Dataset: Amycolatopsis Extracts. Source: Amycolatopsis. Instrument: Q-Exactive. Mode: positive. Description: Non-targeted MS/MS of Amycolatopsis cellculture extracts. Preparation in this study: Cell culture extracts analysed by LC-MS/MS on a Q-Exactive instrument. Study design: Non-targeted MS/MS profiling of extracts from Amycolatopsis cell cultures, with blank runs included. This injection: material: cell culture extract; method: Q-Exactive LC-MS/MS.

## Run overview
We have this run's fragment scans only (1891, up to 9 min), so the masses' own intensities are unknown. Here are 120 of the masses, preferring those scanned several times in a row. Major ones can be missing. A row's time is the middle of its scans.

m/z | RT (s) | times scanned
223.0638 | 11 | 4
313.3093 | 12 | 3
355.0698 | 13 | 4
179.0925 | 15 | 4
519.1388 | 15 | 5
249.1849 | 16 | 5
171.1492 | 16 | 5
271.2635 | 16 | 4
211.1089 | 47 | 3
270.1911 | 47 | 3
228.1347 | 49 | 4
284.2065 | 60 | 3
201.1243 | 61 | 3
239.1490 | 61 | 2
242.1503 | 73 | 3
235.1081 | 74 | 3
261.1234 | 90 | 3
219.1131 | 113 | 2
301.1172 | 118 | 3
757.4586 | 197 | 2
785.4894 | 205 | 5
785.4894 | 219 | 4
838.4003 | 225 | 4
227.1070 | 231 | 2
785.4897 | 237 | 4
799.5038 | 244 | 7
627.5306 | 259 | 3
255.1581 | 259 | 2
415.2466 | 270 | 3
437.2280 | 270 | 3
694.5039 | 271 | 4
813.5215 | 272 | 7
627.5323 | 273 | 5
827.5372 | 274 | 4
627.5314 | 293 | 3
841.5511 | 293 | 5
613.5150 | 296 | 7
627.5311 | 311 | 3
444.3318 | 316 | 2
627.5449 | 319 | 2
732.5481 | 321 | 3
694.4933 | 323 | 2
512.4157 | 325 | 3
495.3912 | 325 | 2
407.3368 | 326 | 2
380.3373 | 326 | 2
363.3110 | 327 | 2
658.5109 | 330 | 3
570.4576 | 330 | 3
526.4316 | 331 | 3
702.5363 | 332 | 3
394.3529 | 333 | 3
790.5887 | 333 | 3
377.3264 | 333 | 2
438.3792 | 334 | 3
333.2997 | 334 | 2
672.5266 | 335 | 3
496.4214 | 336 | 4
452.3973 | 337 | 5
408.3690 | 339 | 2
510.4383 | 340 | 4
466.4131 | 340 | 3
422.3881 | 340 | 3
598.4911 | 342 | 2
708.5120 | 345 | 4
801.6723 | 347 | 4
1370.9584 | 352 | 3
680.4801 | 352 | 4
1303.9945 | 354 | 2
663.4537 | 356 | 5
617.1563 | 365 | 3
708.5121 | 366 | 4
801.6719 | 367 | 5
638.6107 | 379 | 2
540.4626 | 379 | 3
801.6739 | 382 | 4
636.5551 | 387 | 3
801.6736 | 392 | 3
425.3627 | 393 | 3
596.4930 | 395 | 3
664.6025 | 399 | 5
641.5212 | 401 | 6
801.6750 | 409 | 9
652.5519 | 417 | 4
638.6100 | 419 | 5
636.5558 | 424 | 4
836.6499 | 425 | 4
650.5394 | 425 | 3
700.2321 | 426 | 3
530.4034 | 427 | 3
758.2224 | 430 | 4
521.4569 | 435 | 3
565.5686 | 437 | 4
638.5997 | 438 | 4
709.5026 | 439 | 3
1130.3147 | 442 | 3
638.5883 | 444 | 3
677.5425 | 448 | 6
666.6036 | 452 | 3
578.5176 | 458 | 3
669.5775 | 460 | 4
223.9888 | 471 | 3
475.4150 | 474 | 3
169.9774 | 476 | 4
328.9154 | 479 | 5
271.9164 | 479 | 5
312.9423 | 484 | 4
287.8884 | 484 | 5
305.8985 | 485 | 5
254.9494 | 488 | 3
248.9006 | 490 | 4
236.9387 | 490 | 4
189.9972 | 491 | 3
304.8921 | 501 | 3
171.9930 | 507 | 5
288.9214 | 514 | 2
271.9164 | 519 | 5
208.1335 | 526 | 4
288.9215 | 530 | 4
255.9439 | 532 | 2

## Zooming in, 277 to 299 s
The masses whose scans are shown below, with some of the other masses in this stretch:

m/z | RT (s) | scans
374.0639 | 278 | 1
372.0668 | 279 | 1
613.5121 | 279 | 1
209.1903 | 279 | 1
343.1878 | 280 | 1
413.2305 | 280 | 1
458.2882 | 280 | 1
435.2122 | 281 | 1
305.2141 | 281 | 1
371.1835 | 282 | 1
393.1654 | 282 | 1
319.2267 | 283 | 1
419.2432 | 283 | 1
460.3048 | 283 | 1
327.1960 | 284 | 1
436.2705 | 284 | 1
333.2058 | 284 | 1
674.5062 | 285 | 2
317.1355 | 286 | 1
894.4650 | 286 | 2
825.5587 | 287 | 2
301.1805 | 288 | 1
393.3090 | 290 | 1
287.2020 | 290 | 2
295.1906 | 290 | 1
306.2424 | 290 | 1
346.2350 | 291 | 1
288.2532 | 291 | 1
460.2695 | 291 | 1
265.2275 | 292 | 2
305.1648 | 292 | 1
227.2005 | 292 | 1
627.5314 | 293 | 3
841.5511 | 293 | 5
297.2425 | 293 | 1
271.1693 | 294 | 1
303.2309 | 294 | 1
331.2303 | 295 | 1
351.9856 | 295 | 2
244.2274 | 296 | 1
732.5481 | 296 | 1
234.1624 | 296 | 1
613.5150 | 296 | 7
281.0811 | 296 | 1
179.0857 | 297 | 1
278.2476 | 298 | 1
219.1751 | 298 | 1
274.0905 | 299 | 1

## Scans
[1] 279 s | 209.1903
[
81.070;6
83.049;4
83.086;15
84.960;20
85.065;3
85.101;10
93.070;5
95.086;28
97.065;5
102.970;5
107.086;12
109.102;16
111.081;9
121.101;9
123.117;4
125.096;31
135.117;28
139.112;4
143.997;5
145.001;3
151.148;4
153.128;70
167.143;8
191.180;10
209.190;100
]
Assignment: Composition C14H25O+; not identified further. (p = 1.00).
Peaks: 81.070 = C6H9+; 83.049 = C5H7O+; 83.086 = C6H11+; 85.065 = C5H9O+; 85.101 = C6H13+; 93.070 = C7H9+; 95.086 = C7H11+; 97.065 = C6H9O+; 107.086 = C8H11+; 109.102 = C8H13+; 111.081 = C7H11O+ (C7H14 lost); 121.101 = C9H13+ (C5H12O lost); 123.117 = C9H15+ (C5H10O lost); 125.096 = C8H13O+ (C6H12 lost); 135.117 = C10H15+ (C4H10O lost); 139.112 = C9H15O+ (C5H10 lost); 151.148 = C11H19+ (C3H6O lost); 153.128 = C10H17O+ (C4H8 lost); 167.143 = C11H19O+ (C3H6 lost); 191.180 = C14H23+ (H2O lost); 209.190 = C14H25O+ precursor

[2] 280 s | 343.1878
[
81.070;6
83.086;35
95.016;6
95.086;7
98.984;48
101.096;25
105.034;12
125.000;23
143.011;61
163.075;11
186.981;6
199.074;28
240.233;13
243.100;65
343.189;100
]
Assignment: [M+H]+ of C14H31O7P; a weak lead is bis(2-butoxyethyl) 2-hydroxyethyl phosphate, CCCCOCCOP(=O)(OCCO)OCCOCCCC or something close to it. (p = 0.52).
Ranked candidates for C14H31O7P [M+H]+: bis(2-butoxyethyl) 2-hydroxyethyl phosphate, CCCCOCCOP(=O)(OCCO)OCCOCCCC, p=0.37; CCCCOCCOCCOP(=O)(O)OCCOCCCC (in silico), p=0.05; not listed, p=0.58
Peaks: 81.070 = C6H9+; 83.086 = C6H11+; 95.086 = C7H11+; 98.984 = H4O4P+; 101.096 = C6H13O+; 105.034 = C7H5O+; 125.000 = C2H6O4P+; 143.011 = C2H8O5P+; 163.075 = C10H11O2+; 199.074 = C6H16O5P+; 243.100 = C8H20O6P+; 343.189 = C14H32O7P+ precursor

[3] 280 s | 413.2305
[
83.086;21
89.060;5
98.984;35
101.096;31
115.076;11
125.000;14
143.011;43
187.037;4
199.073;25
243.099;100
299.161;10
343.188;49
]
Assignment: Ion C18H38O8P+, likely [M+H]+ of C18H37O8P; structure open. (p = 0.88).
Ranked candidates for C18H37O8P [M+H]+: bis(2-butoxyethyl) 2-(4-oxobutoxy)ethyl phosphate, CCCCOCCOP(=O)(OCCOCCCC)OCCOCCCC=O, p=0.07; CCCCOCCOP(=O)(OCCOCCCC)OCCOCCC(C)=O (in silico), p=0.07; not listed, p=0.86
Peaks: 83.086 = C6H11+; 89.060 = C4H9O2+; 98.984 = H4O4P+; 101.096 = C6H13O+; 115.076 = C6H11O2+; 125.000 = C2H6O4P+; 143.011 = C2H8O5P+; 187.037 = C4H12O6P+; 199.073 = C6H16O5P+; 243.099 = C8H20O6P+; 299.161 = C12H28O6P+; 343.188 = C14H32O7P+ (C4H6O lost)

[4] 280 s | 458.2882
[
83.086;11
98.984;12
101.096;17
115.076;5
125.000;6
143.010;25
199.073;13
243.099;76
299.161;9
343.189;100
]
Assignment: By mass alone: 115.076 C6H11O2+, 101.096 C6H13O+, 83.086 C6H11+. Candidate ion formulas, none certain: C20H45NO8P+ 0.33.

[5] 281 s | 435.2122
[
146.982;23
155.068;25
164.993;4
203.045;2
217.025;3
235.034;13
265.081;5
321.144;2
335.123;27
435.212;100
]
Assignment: Elutes with scan 3, and together they fit one molecule, C18H37O8P, as [M+H]+ there and [M+Na]+ here. The ion is then C18H37NaO8P+.
Peaks: 146.982 = C2H5NaO4P+; 155.068 = C6H12NaO3+; 164.993 = C2H7NaO5P+; 203.045 = C6H13NaO4P+; 217.025 = C6H11NaO5P+; 235.034 = C6H13NaO6P+; 321.144 = C12H27NaO6P+; 335.123 = C12H25NaO7P+; 435.212 = C18H37NaO8P+ precursor

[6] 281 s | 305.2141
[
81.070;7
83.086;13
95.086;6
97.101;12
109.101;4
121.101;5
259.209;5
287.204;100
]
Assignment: Ion C16H33O3S+, likely [M+H]+ of C16H32O3S; structure open. (p = 0.94).
Peaks: 81.070 = C6H9+; 83.086 = C6H11+; 95.086 = C7H11+; 97.101 = C7H13+; 109.101 = C8H13+; 121.101 = C9H13+; 259.209 = C15H31OS+ (CH2O2 lost); 287.204 = C16H31O2S+ (H2O lost)

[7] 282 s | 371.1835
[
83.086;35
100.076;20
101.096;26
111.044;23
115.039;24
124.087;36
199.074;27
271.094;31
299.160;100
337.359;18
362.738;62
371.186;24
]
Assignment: Tentative composition C20H28NaO5+. A better scan would help confirm this. (p = 0.80).
Peaks: 83.086 = C6H11+; 101.096 = C6H13O+; 111.044 = C6H7O2+; 115.039 = C5H7O3+; 199.074 = C11H12NaO2+; 271.094 = C14H16NaO4+; 299.160 = C17H24NaO3+ (C3H4O2 lost); 371.186 = C20H28NaO5+ precursor

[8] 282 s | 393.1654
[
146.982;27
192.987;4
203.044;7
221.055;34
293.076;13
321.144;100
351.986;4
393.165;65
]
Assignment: Ion C15H31NaO8P+, likely [M+Na]+ of C15H31O8P; structure open. (p = 0.89).
Ranked candidates for C15H31O8P [M+Na]+: 2-[bis(2-butoxyethoxy)phosphoryloxy]ethyl formate, CCCCOCCOP(=O)(OCCOC=O)OCCOCCCC, p=0.28; CCCCOCCOP(=O)(OCCOCCCC)OCCC(=O)O (in silico), p=0.13; not listed, p=0.59
Peaks: 146.982 = C2H5NaO4P+; 192.987 = C3H7NaO6P+; 203.044 = C6H13NaO4P+; 221.055 = C6H15NaO5P+; 293.076 = C9H19NaO7P+; 321.144 = C12H27NaO6P+ (C3H4O2 lost); 393.165 = C15H31NaO8P+ precursor

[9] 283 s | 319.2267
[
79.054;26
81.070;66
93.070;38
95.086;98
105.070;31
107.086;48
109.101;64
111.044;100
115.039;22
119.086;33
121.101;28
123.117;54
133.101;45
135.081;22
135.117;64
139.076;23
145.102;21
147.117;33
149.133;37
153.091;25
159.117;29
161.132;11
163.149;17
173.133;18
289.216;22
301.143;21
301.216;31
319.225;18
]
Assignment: Composition C20H31O3+; not identified further. (p = 1.00).
Peaks: 79.054 = C6H7+; 81.070 = C6H9+; 93.070 = C7H9+; 95.086 = C7H11+; 105.070 = C8H9+; 107.086 = C8H11+; 109.101 = C8H13+; 111.044 = C6H7O2+; 115.039 = C5H7O3+; 119.086 = C9H11+; 121.101 = C9H13+; 123.117 = C9H15+; 133.101 = C10H13+; 135.081 = C9H11O+; 135.117 = C10H15+; 139.076 = C8H11O2+; 145.102 = C11H13+; 147.117 = C11H15+; 149.133 = C11H17+; 153.091 = C9H13O2+; 159.117 = C12H15+; 161.132 = C12H17+; 163.149 = C12H19+; 173.133 = C13H17+; 289.216 = C19H29O2+ (CH2O lost); 301.216 = C20H29O2+ (H2O lost); 319.225 = C20H31O3+ precursor

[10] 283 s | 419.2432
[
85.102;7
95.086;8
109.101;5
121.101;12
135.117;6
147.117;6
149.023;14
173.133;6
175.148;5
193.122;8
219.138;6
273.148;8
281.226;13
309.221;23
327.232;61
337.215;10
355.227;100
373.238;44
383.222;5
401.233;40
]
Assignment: Composition C24H35O6+; not identified further. (p = 1.00).
Peaks: 85.102 = C6H13+; 95.086 = C7H11+; 109.101 = C8H13+; 121.101 = C9H13+; 135.117 = C10H15+; 147.117 = C11H15+; 149.023 = C8H5O3+; 173.133 = C13H17+; 175.148 = C13H19+; 193.122 = C12H17O2+; 219.138 = C14H19O2+; 273.148 = C17H21O3+; 281.226 = C21H29+; 309.221 = C22H29O+; 327.232 = C22H31O2+ (C2H4O4 lost); 337.215 = C23H29O2+; 355.227 = C23H31O3+ (CH2O2 + H2O lost); 373.238 = C23H33O4+ (CH2O2 lost); 383.222 = C24H31O4+ (2 H2O lost); 401.233 = C24H33O5+ (H2O lost)

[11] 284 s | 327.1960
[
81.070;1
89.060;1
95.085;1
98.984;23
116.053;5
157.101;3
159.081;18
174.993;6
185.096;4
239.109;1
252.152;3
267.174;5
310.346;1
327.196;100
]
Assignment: Elutes with scan 6, and the two masses fit one molecule, C16H32O3S, as [M+H]+ there and [M+Na]+ here. So this ion is probably C16H32NaO3S+.

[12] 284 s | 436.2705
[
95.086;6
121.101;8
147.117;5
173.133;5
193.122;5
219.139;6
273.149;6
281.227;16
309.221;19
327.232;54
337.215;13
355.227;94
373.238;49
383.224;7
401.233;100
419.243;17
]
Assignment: [M+NH4]+ of C24H34O6; a weak lead is CC(C)C1=CC23CCC4C(C)(C(=O)O)CCCC4(C)C2CC1C(C(=O)O)C3C(=O)O or something close to it. (p = 0.51).
Ranked candidates for C24H34O6 [M+NH4]+: CC(C)C1=CC23CCC4C(C)(C(=O)O)CCCC4(C)C2CC1C(C(=O)O)C3C(=O)O, p=0.36; CC(C)C1=CC23CCC4C(C)(C(=O)O)CCCC4(C)C2CC1C(OC=O)C3C(=O)O, p=0.06; CC(C)C12C=C3C(CC4C(C)(C(=O)O)CCCC4(C)C3CC1)C(C(=O)O)C2C(=O)O, p=0.04; not listed, p=0.54
Peaks: 95.086 = C7H11+; 121.101 = C9H13+; 147.117 = C11H15+; 173.133 = C13H17+; 193.122 = C12H17O2+; 219.139 = C14H19O2+; 273.149 = C17H21O3+; 281.227 = C21H29+; 309.221 = C22H29O+; 327.232 = C22H31O2+; 337.215 = C23H29O2+; 355.227 = C23H31O3+; 373.238 = C23H33O4+ (CH5NO2 lost); 383.224 = C24H31O4+ (2 H2O + NH3 lost); 401.233 = C24H33O5+ (H2O + NH3 lost); 419.243 = C24H35O6+ (NH3 lost)

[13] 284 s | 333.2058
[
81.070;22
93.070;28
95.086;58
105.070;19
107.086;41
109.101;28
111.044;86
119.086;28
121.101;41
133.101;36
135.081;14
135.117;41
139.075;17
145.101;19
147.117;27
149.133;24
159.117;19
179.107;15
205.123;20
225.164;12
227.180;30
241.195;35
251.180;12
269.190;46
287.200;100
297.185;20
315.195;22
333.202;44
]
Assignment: Ion C20H29O4+, likely [M+H]+ of C20H28O4; structure open. (p = 0.87).
Peaks: 81.070 = C6H9+; 93.070 = C7H9+; 95.086 = C7H11+; 105.070 = C8H9+; 107.086 = C8H11+; 109.101 = C8H13+; 111.044 = C6H7O2+; 119.086 = C9H11+; 121.101 = C9H13+; 133.101 = C10H13+; 135.081 = C9H11O+; 135.117 = C10H15+; 139.075 = C8H11O2+; 145.101 = C11H13+; 147.117 = C11H15+; 149.133 = C11H17+; 159.117 = C12H15+; 179.107 = C11H15O2+; 205.123 = C13H17O2+; 225.164 = C17H21+; 227.180 = C17H23+; 241.195 = C18H25+ (C2H4O4 lost); 251.180 = C19H23+; 269.190 = C19H25O+ (CH2O2 + H2O lost); 287.200 = C19H27O2+ (CH2O2 lost); 297.185 = C20H25O2+ (2 H2O lost); 315.195 = C20H27O3+ (H2O lost); 333.202 = C20H29O4+ precursor

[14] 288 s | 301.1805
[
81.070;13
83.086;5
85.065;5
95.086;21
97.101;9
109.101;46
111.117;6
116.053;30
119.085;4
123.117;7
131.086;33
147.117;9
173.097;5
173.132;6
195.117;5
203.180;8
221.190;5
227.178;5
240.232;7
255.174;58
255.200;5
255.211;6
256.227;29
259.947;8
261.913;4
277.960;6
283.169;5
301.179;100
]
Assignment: Composition C19H25O3+; not identified further. (p = 0.99).
Peaks: 81.070 = C6H9+; 83.086 = C6H11+; 85.065 = C5H9O+; 95.086 = C7H11+; 97.101 = C7H13+; 109.101 = C8H13+; 111.117 = C8H15+; 119.085 = C9H11+; 123.117 = C9H15+; 131.086 = C10H11+; 147.117 = C11H15+; 173.097 = C12H13O+; 173.132 = C13H17+; 195.117 = C15H15+; 203.180 = C15H23+ (C4H2O3 lost); 255.174 = C18H23O+ (CH2O2 lost); 283.169 = C19H23O2+ (H2O lost); 301.179 = C19H25O3+ precursor

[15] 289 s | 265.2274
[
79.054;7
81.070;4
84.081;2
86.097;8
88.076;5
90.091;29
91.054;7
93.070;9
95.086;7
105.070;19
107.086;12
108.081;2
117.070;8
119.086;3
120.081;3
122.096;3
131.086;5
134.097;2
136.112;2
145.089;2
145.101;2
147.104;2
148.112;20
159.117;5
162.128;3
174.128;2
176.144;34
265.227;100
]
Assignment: Candidate ion formulas, none certain: C16H29N2O+ 0.51. The first would be C16H28N2O as [M+H]+. If C16H29N2O+: assigned ions: 176.144 C12H18N+, 162.128 C11H16N+, 148.112 C10H14N+, 145.101 C11H13+, 136.112 C9H14N+, 134.097 C9H12N+, 131.086 C10H11+, 122.096 C8H12N+, 120.081 C8H10N+, 119.086 C9H11+, 117.070 C9H9+, 108.081 C7H10N+, 107.086 C8H11+, 105.070 C8H9+, 95.086 C7H11+, 93.070 C7H9+, 91.054 C7H7+, 90.091 C4H12NO+, 88.076 C4H10NO+, 86.097 C5H12N+, 84.081 C5H10N+, 81.070 C6H9+, 79.054 C6H7+.

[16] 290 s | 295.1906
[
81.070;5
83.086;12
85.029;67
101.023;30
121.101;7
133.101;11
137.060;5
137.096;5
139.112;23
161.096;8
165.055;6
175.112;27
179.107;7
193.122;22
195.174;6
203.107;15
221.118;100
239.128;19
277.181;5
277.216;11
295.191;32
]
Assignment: Ion C17H27O4+, likely [M+H]+ of C17H26O4; structure open. (p = 0.86).
Peaks: 81.070 = C6H9+; 83.086 = C6H11+; 85.029 = C4H5O2+; 101.023 = C4H5O3+; 121.101 = C9H13+; 133.101 = C10H13+; 137.060 = C8H9O2+; 137.096 = C9H13O+; 139.112 = C9H15O+; 161.096 = C11H13O+; 165.055 = C9H9O3+; 175.112 = C12H15O+; 179.107 = C11H15O2+; 193.122 = C12H17O2+; 195.174 = C13H23O+; 221.118 = C13H17O3+ (C4H10O lost); 239.128 = C13H19O4+ (C4H8 lost); 277.181 = C17H25O3+ (H2O lost); 295.191 = C17H27O4+ precursor

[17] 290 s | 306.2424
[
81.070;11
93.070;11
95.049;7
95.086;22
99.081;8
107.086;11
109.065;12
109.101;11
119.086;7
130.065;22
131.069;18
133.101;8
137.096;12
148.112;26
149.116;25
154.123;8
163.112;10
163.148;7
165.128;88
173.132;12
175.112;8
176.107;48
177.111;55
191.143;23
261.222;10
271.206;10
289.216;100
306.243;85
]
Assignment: Tentative composition C19H32NO2+. (p = 0.90).
Peaks: 81.070 = C6H9+; 93.070 = C7H9+; 95.049 = C6H7O+; 95.086 = C7H11+; 99.081 = C6H11O+; 107.086 = C8H11+; 109.065 = C7H9O+; 109.101 = C8H13+; 119.086 = C9H11+; 130.065 = C9H8N+; 133.101 = C10H13+; 137.096 = C9H13O+; 148.112 = C10H14N+; 154.123 = C9H16NO+; 163.112 = C11H15O+; 163.148 = C12H19+; 165.128 = C11H17O+; 173.132 = C13H17+; 175.112 = C12H15O+; 176.107 = C11H14NO+; 191.143 = C13H19O+; 261.222 = C18H29O+ (CH3NO lost); 271.206 = C19H27O+ (H2O + NH3 lost); 289.216 = C19H29O2+ (NH3 lost); 306.243 = C19H32NO2+ precursor

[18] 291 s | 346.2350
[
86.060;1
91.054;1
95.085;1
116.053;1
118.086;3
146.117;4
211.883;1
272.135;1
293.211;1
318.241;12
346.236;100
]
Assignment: Losses from the precursor: CO to 318.241. By mass alone: 118.086 C5H12NO2+, 95.085 C7H11+, 91.054 C7H7+.

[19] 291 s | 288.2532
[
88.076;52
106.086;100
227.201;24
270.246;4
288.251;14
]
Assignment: Lauryl diethanolamide, CCCCCCCCCCCC(=O)N(CCO)CCO or a close isomer (C16H33NO3, [M+H]+). (p = 0.99).
Ranked candidates for C16H33NO3 [M+H]+: Lauryl diethanolamide, CCCCCCCCCCCC(=O)N(CCO)CCO, p=0.16; not listed, p=0.84
Peaks: 88.076 = C4H10NO+; 106.086 = C4H12NO2+; 227.201 = C14H27O2+ (C2H7NO lost); 288.251 = C16H34NO3+ precursor

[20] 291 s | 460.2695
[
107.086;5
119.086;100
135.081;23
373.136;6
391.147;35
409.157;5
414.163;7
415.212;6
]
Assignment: Tentative composition C26H38NO6+. Another ion of the same compound would help confirm this. (p = 0.66).
Peaks: 107.086 = C8H11+; 119.086 = C9H11+; 135.081 = C9H11O+; 415.212 = C24H31O6+ (C2H7N lost)

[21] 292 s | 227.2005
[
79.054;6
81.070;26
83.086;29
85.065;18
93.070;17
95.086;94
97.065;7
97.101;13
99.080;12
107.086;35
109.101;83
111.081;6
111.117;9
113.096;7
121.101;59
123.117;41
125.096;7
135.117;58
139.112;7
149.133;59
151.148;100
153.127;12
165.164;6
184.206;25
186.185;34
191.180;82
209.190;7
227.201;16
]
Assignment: Ion C14H27O2+, likely [M+H]+ of C14H26O2; structure open. (p = 0.96).
Peaks: 79.054 = C6H7+; 81.070 = C6H9+; 83.086 = C6H11+; 85.065 = C5H9O+; 93.070 = C7H9+; 95.086 = C7H11+; 97.065 = C6H9O+; 97.101 = C7H13+; 99.080 = C6H11O+; 107.086 = C8H11+; 109.101 = C8H13+; 111.081 = C7H11O+; 111.117 = C8H15+; 113.096 = C7H13O+; 121.101 = C9H13+; 123.117 = C9H15+; 125.096 = C8H13O+; 139.112 = C9H15O+ (C5H12O lost); 149.133 = C11H17+; 151.148 = C11H19+ (C3H8O2 lost); 153.127 = C10H17O+ (C4H10O lost); 165.164 = C12H21+ (C2H6O2 lost); 191.180 = C14H23+ (2 H2O lost); 209.190 = C14H25O+ (H2O lost); 227.201 = C14H27O2+ precursor

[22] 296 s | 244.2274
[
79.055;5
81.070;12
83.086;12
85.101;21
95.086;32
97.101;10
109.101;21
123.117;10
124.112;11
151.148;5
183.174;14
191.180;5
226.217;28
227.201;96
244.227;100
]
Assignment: [M+H]+ of C14H29NO2; a weak lead is N-lauroylethanolamine, CCCCCCCCCCCC(=O)NCCO or something close to it. (p = 0.51).
Peaks: 79.055 = C6H7+; 81.070 = C6H9+; 83.086 = C6H11+; 85.101 = C6H13+; 95.086 = C7H11+; 97.101 = C7H13+; 109.101 = C8H13+; 123.117 = C9H15+; 124.112 = C8H14N+; 151.148 = C11H19+; 183.174 = C12H23O+ (C2H7NO lost); 191.180 = C14H23+ (2 H2O + NH3 lost); 226.217 = C14H28NO+ (H2O lost); 227.201 = C14H27O2+ (NH3 lost); 244.227 = C14H30NO2+ precursor

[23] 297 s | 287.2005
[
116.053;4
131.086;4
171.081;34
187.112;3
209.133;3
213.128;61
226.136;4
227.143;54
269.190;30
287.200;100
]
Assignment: Composition C19H27O2+; not identified further. (p = 1.00).
Peaks: 131.086 = C10H11+; 171.081 = C12H11O+; 187.112 = C13H15O+; 209.133 = C16H17+; 213.128 = C15H17O+ (C4H10O lost); 227.143 = C16H19O+ (C3H8O lost); 269.190 = C19H25O+ (H2O lost); 287.200 = C19H27O2+ precursor

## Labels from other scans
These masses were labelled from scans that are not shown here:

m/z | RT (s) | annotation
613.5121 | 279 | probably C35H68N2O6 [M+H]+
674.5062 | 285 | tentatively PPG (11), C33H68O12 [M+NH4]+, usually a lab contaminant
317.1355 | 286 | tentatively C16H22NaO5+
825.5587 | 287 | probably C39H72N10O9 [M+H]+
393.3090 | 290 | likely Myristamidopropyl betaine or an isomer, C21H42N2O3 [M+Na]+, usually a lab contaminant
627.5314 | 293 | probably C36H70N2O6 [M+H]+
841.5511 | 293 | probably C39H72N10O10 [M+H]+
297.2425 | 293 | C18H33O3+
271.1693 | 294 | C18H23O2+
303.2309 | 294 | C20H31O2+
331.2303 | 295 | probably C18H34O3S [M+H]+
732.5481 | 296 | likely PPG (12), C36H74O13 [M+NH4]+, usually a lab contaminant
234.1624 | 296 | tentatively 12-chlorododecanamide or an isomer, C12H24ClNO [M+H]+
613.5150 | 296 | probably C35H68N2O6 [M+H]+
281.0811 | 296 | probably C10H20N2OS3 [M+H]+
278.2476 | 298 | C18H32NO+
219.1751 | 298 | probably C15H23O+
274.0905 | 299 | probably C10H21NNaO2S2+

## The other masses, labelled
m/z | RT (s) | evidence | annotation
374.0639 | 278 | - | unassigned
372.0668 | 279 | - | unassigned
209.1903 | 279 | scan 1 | C14H25O+
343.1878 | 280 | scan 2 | tentatively bis(2-butoxyethyl) 2-hydroxyethyl phosphate or an isomer, C14H31O7P [M+H]+, usually a lab contaminant
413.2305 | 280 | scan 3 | probably C18H37O8P [M+H]+
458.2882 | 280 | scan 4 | unassigned
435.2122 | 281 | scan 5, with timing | probably [M+Na]+ of the molecule that gives 413.2305 (C18H37O8P)
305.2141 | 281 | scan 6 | probably C16H32O3S [M+H]+
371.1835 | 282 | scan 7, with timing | tentatively C20H28NaO5+, though it may just be [M+H]+ of the molecule that gives 393.1654 (C15H31O8P)
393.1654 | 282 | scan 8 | probably C15H31O8P [M+Na]+
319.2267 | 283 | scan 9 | C20H31O3+
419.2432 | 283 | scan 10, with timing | probably [M+H]+ of the molecule that gives 436.2705 (C24H34O6)
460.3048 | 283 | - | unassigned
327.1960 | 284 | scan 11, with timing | probably [M+Na]+ of the molecule that gives 305.2141 (C16H32O3S)
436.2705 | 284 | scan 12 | tentatively CC(C)C1=CC23CCC4C(C)(C(=O)O)CCCC4(C)C2CC1C(C(=O)O)C3C(=O)O or an isomer, C24H34O6 [M+NH4]+
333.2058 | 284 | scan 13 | probably C20H28O4 [M+H]+
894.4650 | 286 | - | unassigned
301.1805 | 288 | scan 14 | C19H25O3+
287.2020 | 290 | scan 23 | C19H27O2+
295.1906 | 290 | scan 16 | probably C17H26O4 [M+H]+
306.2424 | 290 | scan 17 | tentatively C19H32NO2+
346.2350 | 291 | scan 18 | unassigned
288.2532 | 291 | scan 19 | Lauryl diethanolamide or an isomer, C16H33NO3 [M+H]+, usually a lab contaminant
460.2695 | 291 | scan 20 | tentatively C26H38NO6+
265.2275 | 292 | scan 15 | unassigned
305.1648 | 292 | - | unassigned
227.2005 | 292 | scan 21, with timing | probably [M+H-NH3]+ of the molecule that gives 244.2274 (tentatively N-lauroylethanolamine or an isomer)
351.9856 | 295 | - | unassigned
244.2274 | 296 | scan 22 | tentatively N-lauroylethanolamine or an isomer, C14H29NO2 [M+H]+
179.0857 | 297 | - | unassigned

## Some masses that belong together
- At 280 s, 2 masses probably come from one molecule, C18H37O8P: 413.2305 [M+H]+ and 435.2122 [M+Na]+.
- At 281 s, 2 masses probably come from one molecule, C16H32O3S: 305.2141 [M+H]+ and 327.1960 [M+Na]+.
- At 284 s, 2 masses probably come from one molecule, tentatively CC(C)C1=CC23CCC4C(C)(C(=O)O)CCCC4(C)C2CC1C(C(=O)O)C3C(=O)O or an isomer (C24H34O6): 436.2705 [M+NH4]+ and 419.2432 [M+H]+.
- At 296 s, 2 masses probably come from one molecule, tentatively N-lauroylethanolamine or an isomer (C14H29NO2): 244.2274 [M+H]+ and 227.2005 [M+H-NH3]+.